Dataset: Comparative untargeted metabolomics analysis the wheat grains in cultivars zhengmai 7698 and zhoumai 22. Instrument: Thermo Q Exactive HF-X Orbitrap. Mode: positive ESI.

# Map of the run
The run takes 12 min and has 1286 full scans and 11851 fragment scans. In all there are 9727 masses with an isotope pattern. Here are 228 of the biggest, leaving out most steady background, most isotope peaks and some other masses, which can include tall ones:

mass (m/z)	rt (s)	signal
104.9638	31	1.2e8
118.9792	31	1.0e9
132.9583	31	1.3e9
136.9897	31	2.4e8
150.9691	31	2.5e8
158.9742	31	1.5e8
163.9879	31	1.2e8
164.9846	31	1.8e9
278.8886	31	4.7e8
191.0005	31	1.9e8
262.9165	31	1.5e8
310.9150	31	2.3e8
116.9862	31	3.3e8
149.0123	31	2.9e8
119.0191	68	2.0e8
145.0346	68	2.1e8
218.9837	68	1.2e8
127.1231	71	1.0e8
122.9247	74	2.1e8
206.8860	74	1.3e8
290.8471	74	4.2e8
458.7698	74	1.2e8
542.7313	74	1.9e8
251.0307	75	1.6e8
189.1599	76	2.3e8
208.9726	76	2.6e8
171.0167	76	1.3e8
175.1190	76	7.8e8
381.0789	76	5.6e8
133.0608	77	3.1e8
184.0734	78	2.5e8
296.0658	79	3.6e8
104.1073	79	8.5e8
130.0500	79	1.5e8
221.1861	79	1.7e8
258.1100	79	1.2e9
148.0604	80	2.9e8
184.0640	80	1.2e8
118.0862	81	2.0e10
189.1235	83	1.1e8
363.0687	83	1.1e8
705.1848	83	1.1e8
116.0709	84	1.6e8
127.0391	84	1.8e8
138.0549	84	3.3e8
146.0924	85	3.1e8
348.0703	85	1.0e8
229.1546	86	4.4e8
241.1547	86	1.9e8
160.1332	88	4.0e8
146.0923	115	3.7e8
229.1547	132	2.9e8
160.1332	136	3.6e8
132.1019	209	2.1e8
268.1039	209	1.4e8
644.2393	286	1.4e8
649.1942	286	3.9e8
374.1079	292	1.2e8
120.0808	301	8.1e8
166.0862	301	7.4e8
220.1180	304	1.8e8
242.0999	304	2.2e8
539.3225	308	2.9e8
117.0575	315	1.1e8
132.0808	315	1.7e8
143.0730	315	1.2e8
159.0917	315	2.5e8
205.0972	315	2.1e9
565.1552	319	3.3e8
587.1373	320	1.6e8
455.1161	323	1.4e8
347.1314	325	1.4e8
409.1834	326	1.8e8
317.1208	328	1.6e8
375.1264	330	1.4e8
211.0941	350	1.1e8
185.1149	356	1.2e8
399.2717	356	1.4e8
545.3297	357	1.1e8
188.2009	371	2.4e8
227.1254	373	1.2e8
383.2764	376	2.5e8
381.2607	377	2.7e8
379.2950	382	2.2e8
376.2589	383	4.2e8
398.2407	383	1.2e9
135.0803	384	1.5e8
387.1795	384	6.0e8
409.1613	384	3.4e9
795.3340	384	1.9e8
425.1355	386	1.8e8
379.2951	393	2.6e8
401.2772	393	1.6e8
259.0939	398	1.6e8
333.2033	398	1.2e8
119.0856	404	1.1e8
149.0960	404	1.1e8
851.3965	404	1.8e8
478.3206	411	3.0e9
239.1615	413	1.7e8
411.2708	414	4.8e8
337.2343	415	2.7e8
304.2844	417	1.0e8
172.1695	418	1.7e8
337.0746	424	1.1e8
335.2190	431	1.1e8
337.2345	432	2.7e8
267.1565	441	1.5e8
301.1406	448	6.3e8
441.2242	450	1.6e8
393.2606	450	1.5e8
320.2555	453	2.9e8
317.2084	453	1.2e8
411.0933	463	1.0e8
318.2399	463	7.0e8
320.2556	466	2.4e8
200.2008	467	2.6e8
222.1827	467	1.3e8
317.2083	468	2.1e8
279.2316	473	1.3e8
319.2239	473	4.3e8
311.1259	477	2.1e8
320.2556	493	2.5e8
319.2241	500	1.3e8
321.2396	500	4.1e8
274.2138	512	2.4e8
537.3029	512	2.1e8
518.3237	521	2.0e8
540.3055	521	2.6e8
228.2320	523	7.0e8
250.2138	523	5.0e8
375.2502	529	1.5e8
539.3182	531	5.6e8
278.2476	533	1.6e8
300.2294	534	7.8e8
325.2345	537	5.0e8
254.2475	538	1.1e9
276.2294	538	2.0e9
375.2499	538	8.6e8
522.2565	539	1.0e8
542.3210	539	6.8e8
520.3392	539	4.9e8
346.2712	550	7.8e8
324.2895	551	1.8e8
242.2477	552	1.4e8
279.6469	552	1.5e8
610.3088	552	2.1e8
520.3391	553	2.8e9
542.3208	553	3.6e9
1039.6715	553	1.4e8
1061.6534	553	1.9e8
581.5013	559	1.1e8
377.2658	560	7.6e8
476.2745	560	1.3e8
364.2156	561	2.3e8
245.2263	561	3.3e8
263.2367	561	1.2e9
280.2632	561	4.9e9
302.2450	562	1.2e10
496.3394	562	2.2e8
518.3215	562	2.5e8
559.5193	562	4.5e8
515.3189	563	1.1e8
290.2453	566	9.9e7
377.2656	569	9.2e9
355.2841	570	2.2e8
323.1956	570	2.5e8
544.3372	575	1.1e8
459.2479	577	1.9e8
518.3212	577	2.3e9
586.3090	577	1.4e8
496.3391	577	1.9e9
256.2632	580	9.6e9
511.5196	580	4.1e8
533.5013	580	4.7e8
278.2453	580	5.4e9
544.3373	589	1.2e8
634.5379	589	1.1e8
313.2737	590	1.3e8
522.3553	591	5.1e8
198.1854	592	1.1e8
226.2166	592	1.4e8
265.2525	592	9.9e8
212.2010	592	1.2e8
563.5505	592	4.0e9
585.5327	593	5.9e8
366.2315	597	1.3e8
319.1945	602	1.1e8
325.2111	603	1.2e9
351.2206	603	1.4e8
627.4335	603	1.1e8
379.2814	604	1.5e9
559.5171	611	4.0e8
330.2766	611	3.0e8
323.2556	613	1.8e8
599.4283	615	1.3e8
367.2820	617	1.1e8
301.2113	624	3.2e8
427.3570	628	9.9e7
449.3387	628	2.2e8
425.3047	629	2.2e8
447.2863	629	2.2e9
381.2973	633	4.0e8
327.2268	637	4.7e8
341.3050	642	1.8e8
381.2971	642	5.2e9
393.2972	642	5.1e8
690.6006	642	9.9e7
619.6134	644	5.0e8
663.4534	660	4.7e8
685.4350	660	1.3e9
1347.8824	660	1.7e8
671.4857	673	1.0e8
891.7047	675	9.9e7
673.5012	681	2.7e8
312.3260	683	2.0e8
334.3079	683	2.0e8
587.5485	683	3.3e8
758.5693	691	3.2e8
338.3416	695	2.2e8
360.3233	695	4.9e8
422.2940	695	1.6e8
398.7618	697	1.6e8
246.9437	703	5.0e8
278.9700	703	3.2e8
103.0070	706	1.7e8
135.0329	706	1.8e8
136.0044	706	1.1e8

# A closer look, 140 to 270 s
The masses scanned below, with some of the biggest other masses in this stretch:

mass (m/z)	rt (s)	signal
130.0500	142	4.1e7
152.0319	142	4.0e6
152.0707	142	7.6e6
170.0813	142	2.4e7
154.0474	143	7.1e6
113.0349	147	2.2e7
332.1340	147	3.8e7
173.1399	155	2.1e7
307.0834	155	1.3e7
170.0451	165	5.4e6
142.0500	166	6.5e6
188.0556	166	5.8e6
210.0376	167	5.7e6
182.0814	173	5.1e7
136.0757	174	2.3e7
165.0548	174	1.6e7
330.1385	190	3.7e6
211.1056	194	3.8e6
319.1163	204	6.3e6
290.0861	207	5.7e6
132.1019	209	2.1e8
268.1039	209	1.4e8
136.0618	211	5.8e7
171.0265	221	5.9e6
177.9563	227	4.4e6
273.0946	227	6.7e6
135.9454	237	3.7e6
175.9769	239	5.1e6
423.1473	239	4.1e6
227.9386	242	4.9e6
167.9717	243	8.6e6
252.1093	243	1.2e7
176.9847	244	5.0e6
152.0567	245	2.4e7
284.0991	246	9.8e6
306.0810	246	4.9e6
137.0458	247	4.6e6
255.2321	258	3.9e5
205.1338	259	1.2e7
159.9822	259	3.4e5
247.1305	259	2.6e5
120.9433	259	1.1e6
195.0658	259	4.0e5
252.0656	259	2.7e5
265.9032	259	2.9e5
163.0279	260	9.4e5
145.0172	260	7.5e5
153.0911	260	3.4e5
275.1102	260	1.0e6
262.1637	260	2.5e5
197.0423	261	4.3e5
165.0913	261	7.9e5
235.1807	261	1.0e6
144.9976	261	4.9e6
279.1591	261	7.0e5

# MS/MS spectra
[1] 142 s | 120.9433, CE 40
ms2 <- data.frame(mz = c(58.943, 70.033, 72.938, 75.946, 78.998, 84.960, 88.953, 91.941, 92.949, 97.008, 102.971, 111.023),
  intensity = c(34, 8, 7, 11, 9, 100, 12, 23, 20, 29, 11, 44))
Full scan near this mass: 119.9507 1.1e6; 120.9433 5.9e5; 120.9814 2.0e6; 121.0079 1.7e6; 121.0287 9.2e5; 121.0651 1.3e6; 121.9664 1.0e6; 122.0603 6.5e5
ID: Reads as inorganic or metal-containing ion. Confidence 0.80. The spectrum may be mixed.

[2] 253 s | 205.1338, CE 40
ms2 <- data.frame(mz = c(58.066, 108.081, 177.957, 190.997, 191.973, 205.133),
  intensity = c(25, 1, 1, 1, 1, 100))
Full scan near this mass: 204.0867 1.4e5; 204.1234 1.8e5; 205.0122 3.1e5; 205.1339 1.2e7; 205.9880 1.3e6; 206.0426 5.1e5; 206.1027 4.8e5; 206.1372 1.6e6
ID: C12H17N2O+; most likely C12H16N2O as [M+H]+. No structure assigned. Confidence 0.93.
Peaks:
  205.133 = C12H17N2O+ (precursor)
  58.066 = C3H8N+ (loss of C9H9NO)
Candidates for C12H16N2O [M+H]+, with the chance of each:
  N-Methylcytisine, CN1CC2CC(C1)c1cccc(=O)n1C2: 0.49
  other: 0.51

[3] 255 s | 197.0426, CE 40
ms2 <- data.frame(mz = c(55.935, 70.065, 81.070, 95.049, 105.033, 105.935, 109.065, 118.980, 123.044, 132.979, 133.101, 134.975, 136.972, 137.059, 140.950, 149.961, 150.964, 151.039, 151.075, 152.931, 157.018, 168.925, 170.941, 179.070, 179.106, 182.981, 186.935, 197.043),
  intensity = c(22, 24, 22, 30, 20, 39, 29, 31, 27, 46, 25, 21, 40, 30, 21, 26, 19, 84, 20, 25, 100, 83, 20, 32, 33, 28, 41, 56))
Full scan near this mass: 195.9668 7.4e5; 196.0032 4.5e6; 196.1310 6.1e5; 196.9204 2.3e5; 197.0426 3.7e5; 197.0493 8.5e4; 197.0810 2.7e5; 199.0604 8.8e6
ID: Fragments with one fitting formula: 109.065 C7H9O+, 95.049 C6H7O+. The spectrum may be mixed.

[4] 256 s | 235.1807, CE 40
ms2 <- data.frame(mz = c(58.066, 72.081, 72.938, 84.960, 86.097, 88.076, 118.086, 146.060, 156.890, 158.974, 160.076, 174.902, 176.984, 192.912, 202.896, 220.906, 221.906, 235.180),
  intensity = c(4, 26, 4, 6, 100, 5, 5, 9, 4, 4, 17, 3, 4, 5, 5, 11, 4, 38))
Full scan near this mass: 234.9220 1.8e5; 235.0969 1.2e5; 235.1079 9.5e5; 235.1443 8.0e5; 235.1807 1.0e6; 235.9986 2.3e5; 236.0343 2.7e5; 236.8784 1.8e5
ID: C14H23N2O+; most likely C14H22N2O as [M+H]+. No structure assigned. Confidence 0.93.
Peaks:
  235.180 = C14H23N2O+ (precursor)
  88.076 = C4H10NO+ (loss of C10H13N)
  86.097 = C5H12N+ (loss of C9H11NO)
  72.081 = C4H10N+ (loss of C10H13NO)

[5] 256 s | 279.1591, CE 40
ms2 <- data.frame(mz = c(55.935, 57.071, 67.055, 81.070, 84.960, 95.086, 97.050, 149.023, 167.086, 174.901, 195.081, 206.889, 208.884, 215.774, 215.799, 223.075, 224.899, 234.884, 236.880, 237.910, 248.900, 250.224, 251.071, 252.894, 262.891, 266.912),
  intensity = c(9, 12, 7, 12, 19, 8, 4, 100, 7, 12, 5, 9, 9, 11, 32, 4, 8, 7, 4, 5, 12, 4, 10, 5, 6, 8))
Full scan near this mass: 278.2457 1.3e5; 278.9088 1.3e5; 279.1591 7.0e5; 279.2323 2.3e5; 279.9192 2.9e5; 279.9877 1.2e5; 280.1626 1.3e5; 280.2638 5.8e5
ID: Ion formula C16H23O4+; adduct and structure open. Confidence 0.99.
Peaks:
  195.081 = C14H11O+
  167.086 = C13H11+
  149.023 = C8H5O3+ (loss of C8H18O)
  95.086 = C7H11+ (loss of C9H12O4)
  81.070 = C6H9+ (loss of C10H14O4)
  67.055 = C5H7+
  57.071 = C4H9+
Candidates for C16H22O4 [M+H]+, with the chance of each:
  Dibutyl phthalate, CCCCOC(=O)c1ccccc1C(=O)OCCCC: 0.26
  Diisobutyl phthalate, CC(C)COC(=O)c1ccccc1C(=O)OCC(C)C: 0.08
  Octyl hydrogen phthalate, CCCCCCCCOC(=O)c1ccccc1C(=O)O: 0.06
  2-Methyl butyl propyl phthalate, CCCOC(=O)c1ccccc1C(=O)OCC(C)CC: 0.05
  MEHP, CCCCC(CC)COC(=O)c1ccccc1C(=O)O: 0.05
  other: 0.50

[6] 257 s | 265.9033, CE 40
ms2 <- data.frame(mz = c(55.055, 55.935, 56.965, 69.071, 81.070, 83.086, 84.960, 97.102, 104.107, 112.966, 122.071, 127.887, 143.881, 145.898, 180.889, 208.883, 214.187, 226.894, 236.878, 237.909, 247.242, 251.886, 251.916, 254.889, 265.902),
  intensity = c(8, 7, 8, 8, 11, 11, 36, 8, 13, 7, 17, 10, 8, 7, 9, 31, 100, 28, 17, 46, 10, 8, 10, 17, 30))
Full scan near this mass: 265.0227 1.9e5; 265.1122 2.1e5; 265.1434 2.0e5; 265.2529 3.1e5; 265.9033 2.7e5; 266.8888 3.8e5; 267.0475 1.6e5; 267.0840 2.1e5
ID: Reads as inorganic or metal-containing ion. Confidence 0.80. The spectrum may be mixed.

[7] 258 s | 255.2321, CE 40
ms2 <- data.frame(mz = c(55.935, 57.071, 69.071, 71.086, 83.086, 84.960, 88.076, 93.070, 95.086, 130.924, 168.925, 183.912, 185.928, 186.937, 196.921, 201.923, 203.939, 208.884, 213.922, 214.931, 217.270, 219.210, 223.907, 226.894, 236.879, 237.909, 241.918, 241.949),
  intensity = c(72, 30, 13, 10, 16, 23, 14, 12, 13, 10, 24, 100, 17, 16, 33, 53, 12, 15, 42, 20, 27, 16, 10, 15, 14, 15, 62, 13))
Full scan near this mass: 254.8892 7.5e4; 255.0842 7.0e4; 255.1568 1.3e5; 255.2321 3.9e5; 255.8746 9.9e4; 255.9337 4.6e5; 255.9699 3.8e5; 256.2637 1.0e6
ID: Tentative composition C16H31O2+. This spectrum alone may not be enough to confirm it. Much of the strong signal is not assigned to this ion. The spectrum may be mixed.

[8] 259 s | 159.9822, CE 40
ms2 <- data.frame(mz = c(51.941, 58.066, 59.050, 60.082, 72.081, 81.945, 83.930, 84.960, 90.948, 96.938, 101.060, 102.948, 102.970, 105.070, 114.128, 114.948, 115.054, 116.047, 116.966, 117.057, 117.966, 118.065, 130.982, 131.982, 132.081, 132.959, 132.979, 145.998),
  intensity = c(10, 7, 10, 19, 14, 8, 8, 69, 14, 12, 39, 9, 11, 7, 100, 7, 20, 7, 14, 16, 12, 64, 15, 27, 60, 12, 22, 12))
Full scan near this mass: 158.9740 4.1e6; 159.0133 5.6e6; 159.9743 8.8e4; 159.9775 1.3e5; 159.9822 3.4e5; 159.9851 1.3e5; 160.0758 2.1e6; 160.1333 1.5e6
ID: Not annotated. The spectrum may be mixed.

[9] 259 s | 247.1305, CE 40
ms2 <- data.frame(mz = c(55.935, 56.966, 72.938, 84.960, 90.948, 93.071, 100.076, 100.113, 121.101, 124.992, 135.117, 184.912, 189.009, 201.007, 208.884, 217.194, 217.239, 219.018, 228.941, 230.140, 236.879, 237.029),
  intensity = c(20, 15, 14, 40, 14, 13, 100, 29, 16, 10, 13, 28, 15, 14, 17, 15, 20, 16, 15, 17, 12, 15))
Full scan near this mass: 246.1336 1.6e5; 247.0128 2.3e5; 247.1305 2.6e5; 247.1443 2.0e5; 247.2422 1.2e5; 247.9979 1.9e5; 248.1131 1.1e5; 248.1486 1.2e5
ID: Fragments with one fitting formula: 135.117 C10H15+, 121.101 C9H13+, 100.113 C6H14N+, 100.076 C5H10NO+, 93.071 C7H9+. The spectrum may be mixed.

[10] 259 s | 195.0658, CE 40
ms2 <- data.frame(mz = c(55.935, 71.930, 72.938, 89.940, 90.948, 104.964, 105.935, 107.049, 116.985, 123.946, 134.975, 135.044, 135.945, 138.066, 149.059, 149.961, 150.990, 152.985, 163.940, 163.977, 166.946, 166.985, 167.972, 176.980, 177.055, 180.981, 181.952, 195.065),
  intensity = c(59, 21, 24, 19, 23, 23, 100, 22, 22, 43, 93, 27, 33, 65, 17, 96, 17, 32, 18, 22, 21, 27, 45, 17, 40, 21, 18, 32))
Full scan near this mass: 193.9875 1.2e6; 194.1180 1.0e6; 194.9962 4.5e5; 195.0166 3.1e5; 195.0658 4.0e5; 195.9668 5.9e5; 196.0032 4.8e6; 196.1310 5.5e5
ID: Neutral losses: H2O to 177.055. Fragments with one fitting formula: 107.049 C7H7O+. The spectrum may be mixed.

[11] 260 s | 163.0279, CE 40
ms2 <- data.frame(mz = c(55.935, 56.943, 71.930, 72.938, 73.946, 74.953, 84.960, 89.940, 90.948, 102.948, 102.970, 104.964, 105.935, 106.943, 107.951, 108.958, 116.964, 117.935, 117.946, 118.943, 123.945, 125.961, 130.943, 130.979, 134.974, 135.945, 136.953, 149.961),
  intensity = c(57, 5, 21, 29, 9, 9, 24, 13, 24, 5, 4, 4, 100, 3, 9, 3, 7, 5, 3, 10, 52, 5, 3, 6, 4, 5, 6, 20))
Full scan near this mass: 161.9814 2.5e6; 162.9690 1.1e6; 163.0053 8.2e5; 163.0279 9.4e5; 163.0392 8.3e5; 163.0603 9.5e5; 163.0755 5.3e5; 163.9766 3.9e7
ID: Reads as inorganic or metal-containing ion. Confidence 0.80. The spectrum may be mixed.

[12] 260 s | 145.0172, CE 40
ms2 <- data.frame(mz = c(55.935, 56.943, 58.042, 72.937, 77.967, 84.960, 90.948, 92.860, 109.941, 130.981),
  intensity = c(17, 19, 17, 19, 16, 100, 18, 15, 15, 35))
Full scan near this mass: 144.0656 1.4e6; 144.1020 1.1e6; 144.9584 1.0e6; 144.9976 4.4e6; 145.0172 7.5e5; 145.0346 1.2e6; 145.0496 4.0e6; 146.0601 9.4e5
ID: Reads as inorganic or metal-containing ion. Confidence 0.80. The spectrum may be mixed.

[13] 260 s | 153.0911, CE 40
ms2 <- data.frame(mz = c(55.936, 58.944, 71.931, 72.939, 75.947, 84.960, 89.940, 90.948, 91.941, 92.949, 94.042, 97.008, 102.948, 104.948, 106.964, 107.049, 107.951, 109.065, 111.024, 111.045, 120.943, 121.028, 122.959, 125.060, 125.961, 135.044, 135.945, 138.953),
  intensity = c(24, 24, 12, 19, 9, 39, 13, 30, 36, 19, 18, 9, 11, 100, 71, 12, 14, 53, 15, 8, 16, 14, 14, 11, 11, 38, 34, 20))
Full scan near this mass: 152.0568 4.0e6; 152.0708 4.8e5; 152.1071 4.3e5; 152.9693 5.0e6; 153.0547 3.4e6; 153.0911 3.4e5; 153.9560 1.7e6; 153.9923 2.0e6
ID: Tentative composition C9H13O2+. This spectrum alone may not be enough to confirm it. Much of the strong signal is not assigned to this ion. The spectrum may be mixed.

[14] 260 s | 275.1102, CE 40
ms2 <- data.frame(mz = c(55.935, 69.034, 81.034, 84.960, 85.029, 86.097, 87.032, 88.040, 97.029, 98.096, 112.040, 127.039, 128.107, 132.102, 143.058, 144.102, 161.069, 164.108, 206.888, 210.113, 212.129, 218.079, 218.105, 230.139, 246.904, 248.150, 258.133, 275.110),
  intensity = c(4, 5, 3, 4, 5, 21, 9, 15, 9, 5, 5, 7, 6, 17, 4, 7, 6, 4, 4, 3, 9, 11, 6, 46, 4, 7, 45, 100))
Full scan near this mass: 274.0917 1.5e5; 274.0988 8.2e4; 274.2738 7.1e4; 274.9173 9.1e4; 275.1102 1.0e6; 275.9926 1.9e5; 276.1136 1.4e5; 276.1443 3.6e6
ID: Fragments with one fitting formula: 144.102 C7H14NO2+, 112.040 C5H6NO2+, 98.096 C6H12N+, 97.029 C5H5O2+, 88.040 C3H6NO2+, 86.097 C5H12N+, 85.029 C4H5O2+, 81.034 C5H5O+, 69.034 C4H5O+.

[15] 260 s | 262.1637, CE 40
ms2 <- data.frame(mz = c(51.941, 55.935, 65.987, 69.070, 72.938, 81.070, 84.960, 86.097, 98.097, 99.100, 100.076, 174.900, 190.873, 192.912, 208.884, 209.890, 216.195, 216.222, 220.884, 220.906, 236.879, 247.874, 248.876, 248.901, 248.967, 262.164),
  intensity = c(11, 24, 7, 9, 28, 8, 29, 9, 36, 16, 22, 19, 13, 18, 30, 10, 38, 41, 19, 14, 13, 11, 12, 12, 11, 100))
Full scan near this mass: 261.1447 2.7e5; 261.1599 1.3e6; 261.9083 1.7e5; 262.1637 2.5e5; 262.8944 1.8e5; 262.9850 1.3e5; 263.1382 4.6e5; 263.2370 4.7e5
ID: Fragments with one fitting formula: 100.076 C5H10NO+, 98.097 C6H12N+, 86.097 C5H12N+, 81.070 C6H9+, 69.070 C5H9+. The spectrum may be mixed.

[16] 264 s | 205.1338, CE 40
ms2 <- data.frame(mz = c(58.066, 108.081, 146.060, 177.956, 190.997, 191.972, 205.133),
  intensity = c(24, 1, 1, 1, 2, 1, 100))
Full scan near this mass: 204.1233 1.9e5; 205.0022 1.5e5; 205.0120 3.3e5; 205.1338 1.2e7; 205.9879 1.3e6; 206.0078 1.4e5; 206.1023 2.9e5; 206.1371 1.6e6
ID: C12H17N2O+; most likely C12H16N2O as [M+H]+. No structure assigned. Confidence 0.93.
Peaks:
  205.133 = C12H17N2O+ (precursor)
  58.066 = C3H8N+ (loss of C9H9NO)
Candidates for C12H16N2O [M+H]+, with the chance of each:
  N-Methylcytisine, CN1CC2CC(C1)c1cccc(=O)n1C2: 0.49
  other: 0.51

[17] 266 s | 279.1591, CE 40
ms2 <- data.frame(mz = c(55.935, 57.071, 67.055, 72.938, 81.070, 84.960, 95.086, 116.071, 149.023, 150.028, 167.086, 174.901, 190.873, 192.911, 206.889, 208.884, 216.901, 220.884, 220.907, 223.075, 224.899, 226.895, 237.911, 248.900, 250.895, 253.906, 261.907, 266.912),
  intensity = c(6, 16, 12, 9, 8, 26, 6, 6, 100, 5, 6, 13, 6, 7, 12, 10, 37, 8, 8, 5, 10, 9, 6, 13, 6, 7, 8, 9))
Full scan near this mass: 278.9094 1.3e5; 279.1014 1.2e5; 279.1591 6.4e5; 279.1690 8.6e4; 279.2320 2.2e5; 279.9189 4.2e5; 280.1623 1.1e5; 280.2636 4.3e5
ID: Ion formula C16H23O4+; adduct and structure open. Confidence 0.99. Class: Benzene and substituted derivatives.
Peaks:
  167.086 = C13H11+
  149.023 = C8H5O3+ (loss of C8H18O)
  95.086 = C7H11+ (loss of C9H12O4)
  81.070 = C6H9+ (loss of C10H14O4)
  67.055 = C5H7+
  57.071 = C4H9+
Candidates for C16H22O4 [M+H]+, with the chance of each:
  Dibutyl phthalate, CCCCOC(=O)c1ccccc1C(=O)OCCCC: 0.26
  Diisobutyl phthalate, CC(C)COC(=O)c1ccccc1C(=O)OCC(C)C: 0.06
  2-Methyl butyl propyl phthalate, CCCOC(=O)c1ccccc1C(=O)OCC(C)CC: 0.05
  Octyl hydrogen phthalate, CCCCCCCCOC(=O)c1ccccc1C(=O)O: 0.03
  other: 0.60

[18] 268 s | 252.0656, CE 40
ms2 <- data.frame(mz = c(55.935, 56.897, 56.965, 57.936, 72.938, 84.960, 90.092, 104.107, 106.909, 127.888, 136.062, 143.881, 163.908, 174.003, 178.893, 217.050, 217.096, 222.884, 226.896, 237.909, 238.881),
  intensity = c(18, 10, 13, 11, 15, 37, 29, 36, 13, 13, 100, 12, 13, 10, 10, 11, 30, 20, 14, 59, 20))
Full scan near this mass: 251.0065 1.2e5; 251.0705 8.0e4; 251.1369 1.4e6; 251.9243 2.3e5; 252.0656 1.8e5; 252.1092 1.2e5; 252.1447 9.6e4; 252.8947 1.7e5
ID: Fragments with one fitting formula: 136.062 C5H6N5+, 104.107 C5H14NO+, 90.092 C4H12NO+. The spectrum may be mixed.

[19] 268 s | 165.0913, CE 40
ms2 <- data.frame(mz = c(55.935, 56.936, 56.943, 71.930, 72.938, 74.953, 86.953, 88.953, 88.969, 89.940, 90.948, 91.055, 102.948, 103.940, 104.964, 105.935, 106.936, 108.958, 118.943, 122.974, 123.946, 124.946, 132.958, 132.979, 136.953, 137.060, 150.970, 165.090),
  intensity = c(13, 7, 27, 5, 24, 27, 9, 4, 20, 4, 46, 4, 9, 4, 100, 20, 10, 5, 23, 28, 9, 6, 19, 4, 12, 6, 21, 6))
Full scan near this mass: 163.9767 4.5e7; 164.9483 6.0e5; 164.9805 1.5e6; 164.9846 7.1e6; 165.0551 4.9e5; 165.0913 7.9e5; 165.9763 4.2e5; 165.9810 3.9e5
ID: Reads as inorganic or metal-containing ion. Confidence 0.80. The spectrum may be mixed.

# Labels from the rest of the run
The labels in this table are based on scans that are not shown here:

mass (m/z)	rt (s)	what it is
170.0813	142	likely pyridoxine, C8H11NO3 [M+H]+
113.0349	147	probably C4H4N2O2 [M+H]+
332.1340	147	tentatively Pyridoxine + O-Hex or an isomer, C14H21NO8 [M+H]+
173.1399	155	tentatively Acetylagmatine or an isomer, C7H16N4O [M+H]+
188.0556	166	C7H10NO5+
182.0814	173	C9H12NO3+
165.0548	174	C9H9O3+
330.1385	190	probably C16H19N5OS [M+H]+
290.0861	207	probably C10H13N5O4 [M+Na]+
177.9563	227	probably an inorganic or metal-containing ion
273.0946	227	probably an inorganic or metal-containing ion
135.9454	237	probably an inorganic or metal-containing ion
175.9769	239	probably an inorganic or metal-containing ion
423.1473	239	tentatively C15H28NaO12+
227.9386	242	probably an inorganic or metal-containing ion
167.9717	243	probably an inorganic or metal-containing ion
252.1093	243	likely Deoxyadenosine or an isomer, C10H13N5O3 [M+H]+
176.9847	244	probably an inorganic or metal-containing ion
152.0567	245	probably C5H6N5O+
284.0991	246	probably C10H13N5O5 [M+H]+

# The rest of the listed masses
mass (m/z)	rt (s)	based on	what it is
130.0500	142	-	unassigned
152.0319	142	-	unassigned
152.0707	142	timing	probably [M+H-H2O]+ of the molecule that gives 170.0813 (likely pyridoxine)
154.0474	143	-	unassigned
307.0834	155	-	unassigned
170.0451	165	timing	probably [M+H-H2O]+ of the molecule that gives 188.0556 (C7H9NO5)
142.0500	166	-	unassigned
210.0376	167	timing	probably [M+Na]+ of the molecule that gives 188.0556 (C7H9NO5)
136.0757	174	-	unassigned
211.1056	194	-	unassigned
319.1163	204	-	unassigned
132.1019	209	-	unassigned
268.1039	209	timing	probably [M+H]+ of the molecule that gives 290.0861 (C10H13N5O4)
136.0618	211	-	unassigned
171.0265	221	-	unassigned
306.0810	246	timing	probably [M+Na]+ of the molecule that gives 284.0991 (C10H13N5O5)
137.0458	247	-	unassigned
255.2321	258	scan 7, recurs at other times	tentatively C16H31O2+ (the spectrum may be mixed) (perhaps background, or a peak's tail)
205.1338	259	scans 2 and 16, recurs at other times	probably C12H16N2O [M+H]+ (perhaps background, or a peak's tail)
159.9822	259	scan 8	unassigned
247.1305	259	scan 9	unassigned
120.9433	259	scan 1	probably an inorganic or metal-containing ion
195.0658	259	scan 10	unassigned
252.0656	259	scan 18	unassigned
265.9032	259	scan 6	probably an inorganic or metal-containing ion
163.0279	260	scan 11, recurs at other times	probably an inorganic or metal-containing ion (perhaps background, or a peak's tail)
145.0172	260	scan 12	probably an inorganic or metal-containing ion
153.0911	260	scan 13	tentatively C9H13O2+ (the spectrum may be mixed)
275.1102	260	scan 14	unassigned
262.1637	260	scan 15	unassigned
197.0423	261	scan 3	unassigned
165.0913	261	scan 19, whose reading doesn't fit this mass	unassigned
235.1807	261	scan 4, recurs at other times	probably C14H22N2O [M+H]+ (perhaps background, or a peak's tail)
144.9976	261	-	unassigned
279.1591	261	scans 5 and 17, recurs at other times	C16H23O4+ (perhaps background, or a peak's tail)

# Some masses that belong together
- At 142 s, 2 masses probably come from one molecule, likely pyridoxine (C8H11NO3): 170.0813 [M+H]+ and 152.0707 [M+H-H2O]+.
- At 166 s, 3 masses probably come from one molecule, C7H9NO5: 188.0556 [M+H]+, 210.0376 [M+Na]+ and 170.0451 [M+H-H2O]+.
- At 207 s, 2 masses probably come from one molecule, C10H13N5O4: 290.0861 [M+Na]+ and 268.1039 [M+H]+.
- At 246 s, 2 masses probably come from one molecule, C10H13N5O5: 284.0991 [M+H]+ and 306.0810 [M+Na]+.